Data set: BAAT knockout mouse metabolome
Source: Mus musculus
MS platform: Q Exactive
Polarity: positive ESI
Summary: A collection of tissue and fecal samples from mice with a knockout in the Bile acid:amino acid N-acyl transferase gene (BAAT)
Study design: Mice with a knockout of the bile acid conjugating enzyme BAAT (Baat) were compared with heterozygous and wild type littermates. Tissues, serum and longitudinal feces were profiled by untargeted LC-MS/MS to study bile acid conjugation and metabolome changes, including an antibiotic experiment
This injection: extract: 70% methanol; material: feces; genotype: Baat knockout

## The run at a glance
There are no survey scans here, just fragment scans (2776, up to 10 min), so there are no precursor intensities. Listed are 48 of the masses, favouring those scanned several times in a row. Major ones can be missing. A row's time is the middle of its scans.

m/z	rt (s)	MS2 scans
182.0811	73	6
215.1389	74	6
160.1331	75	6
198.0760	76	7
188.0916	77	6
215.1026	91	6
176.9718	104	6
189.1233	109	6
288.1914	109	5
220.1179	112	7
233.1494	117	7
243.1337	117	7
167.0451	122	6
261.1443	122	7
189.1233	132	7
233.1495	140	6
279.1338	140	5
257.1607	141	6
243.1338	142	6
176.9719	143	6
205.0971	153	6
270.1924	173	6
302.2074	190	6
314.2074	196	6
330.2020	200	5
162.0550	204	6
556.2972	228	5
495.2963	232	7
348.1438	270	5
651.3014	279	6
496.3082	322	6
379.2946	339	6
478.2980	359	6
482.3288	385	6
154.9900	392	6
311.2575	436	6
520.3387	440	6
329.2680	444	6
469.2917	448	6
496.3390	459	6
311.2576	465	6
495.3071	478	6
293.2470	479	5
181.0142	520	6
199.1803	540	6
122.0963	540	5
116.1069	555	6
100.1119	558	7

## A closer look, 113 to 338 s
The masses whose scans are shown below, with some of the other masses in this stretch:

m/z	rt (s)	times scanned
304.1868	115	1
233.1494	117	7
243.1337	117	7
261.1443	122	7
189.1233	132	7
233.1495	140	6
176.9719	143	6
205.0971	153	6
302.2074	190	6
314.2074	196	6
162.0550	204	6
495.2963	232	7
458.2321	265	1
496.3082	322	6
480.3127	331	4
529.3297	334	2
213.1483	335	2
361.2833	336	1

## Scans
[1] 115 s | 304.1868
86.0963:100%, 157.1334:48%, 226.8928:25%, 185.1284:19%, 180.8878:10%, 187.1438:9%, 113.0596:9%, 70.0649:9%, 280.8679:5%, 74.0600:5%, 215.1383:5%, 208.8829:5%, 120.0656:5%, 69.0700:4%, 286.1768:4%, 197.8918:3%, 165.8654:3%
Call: Ion C13H26N3O5+, likely [M+H]+ of C13H25N3O5; structure open. (p = 0.98).
Candidates for C13H25N3O5 [M+H]+, with the chance of each: Ile-Ala-Thr, CCC(C)C(N)C(=O)NC(C)C(=O)NC(C(=O)O)C(C)O, p=27%; none of these, p=73%

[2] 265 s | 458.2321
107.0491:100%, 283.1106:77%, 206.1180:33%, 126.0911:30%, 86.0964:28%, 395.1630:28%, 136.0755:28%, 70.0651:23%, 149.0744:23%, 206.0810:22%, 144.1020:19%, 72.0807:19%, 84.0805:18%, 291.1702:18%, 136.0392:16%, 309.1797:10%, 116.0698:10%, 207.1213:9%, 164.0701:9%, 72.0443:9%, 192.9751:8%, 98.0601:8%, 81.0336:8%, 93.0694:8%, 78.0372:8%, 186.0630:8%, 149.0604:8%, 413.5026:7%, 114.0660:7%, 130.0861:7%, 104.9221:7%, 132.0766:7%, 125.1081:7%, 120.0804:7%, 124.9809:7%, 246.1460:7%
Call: Ranked ion formulas (unconfirmed): C29H32NO4+ 0.78. Small ions: 136.0755 C8H10NO+, 126.0911 C7H12NO+, 107.0491 C7H7O+, 86.0964 C5H12N+, 70.0651 C4H8N+. Possible markers: 136.0755 (tyrosine immonium), 86.0964 (leucine or isoleucine immonium), 70.0651 (proline immonium).

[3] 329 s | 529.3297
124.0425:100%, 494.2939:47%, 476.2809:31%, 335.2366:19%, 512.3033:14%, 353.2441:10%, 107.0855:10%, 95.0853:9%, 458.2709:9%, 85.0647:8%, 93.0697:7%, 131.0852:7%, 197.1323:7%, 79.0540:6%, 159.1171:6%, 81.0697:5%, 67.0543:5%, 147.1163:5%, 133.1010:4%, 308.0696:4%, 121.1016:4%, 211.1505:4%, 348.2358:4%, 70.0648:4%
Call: Ion C27H49N2O6S+, likely [M+NH4]+ of C27H45NO6S; structure open. (p = 0.91).
Candidates for C27H45NO6S [M+NH4]+, with the chance of each: CC(CCC(=O)NCCS(C)(=O)=O)C1CCC2C3C(=O)C(O)C4CC(O)CCC4(C)C3CCC12C (in silico), p=12%; none of these, p=88%

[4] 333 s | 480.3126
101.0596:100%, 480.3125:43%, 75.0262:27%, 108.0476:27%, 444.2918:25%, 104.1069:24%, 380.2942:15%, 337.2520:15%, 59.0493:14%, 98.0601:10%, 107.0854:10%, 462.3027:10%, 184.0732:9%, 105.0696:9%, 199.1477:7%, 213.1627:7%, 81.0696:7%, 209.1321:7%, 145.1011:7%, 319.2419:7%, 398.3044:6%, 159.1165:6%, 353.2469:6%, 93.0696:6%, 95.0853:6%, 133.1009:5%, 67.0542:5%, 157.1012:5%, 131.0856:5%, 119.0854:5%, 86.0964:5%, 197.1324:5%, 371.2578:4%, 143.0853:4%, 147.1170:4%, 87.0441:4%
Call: Ion C27H46NO4S+, likely [M+H]+ of C27H45NO4S; structure open. (p = 0.78).
Candidates for C27H45NO4S [M+H]+, with the chance of each: CSCCNC(=O)CCC(C)C1CCC2C3C(O)CC4CC(O)CCC4(C)C3CC(=O)C12C (in silico), p=13%; CSCCNC1CCC2(C)C(C1)CC(O)C1C2CC(=O)C2(C)C(C(C)CCC(=O)O)CCC12 (in silico), p=4%; CC(CCC(=O)O)C1CCC2C3C(O)CC4CC5(CCC4(C)C3CC(O)C12C)NCCCS5 (in silico), p=3%; none of these, p=80%

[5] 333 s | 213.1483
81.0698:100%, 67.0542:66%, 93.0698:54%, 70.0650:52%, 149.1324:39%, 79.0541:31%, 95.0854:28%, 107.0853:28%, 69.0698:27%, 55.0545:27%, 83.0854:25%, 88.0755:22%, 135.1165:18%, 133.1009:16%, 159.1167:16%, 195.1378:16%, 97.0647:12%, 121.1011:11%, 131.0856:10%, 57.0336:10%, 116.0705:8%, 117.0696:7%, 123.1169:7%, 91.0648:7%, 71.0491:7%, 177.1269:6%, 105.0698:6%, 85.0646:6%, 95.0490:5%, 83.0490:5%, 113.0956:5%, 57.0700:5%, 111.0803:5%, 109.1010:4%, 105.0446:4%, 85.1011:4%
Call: Losses from the precursor: H2O to 195.1378, 3 H2O to 159.1167, CH2O2 + H2O to 149.1324. Small ions: 149.1324 C11H17+, 93.0698 C7H9+, 81.0698 C6H9+, 79.0541 C6H7+, 67.0542 C5H7+.

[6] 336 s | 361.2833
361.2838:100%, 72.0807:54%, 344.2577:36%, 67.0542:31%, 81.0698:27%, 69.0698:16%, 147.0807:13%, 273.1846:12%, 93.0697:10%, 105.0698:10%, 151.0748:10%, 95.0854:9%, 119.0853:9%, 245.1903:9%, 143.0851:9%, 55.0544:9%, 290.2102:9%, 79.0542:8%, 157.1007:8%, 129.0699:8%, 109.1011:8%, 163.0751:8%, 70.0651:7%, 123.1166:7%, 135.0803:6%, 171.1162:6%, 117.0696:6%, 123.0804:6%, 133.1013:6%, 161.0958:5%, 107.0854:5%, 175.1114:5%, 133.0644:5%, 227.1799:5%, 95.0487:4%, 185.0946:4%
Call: Fragment formulas: 344.2577 C22H34NO2+, 72.0807 C4H10N+. Tentative composition C22H37N2O2+. (p = 0.52)

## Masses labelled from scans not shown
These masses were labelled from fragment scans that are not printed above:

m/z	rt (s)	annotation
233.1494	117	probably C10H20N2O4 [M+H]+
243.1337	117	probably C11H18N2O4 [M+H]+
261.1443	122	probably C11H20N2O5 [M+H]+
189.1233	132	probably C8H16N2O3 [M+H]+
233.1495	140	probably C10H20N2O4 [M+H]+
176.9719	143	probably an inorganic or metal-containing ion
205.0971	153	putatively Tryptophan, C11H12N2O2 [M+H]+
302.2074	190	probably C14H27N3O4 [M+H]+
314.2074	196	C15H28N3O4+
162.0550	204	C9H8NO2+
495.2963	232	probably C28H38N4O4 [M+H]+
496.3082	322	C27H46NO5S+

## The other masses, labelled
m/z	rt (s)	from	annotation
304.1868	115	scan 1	probably C13H25N3O5 [M+H]+
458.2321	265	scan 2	unknown
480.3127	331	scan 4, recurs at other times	probably C27H45NO4S [M+H]+ (perhaps background, or a peak's tail)
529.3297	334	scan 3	probably C27H45NO6S [M+NH4]+
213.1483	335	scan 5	unknown
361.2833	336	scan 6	tentatively C22H37N2O2+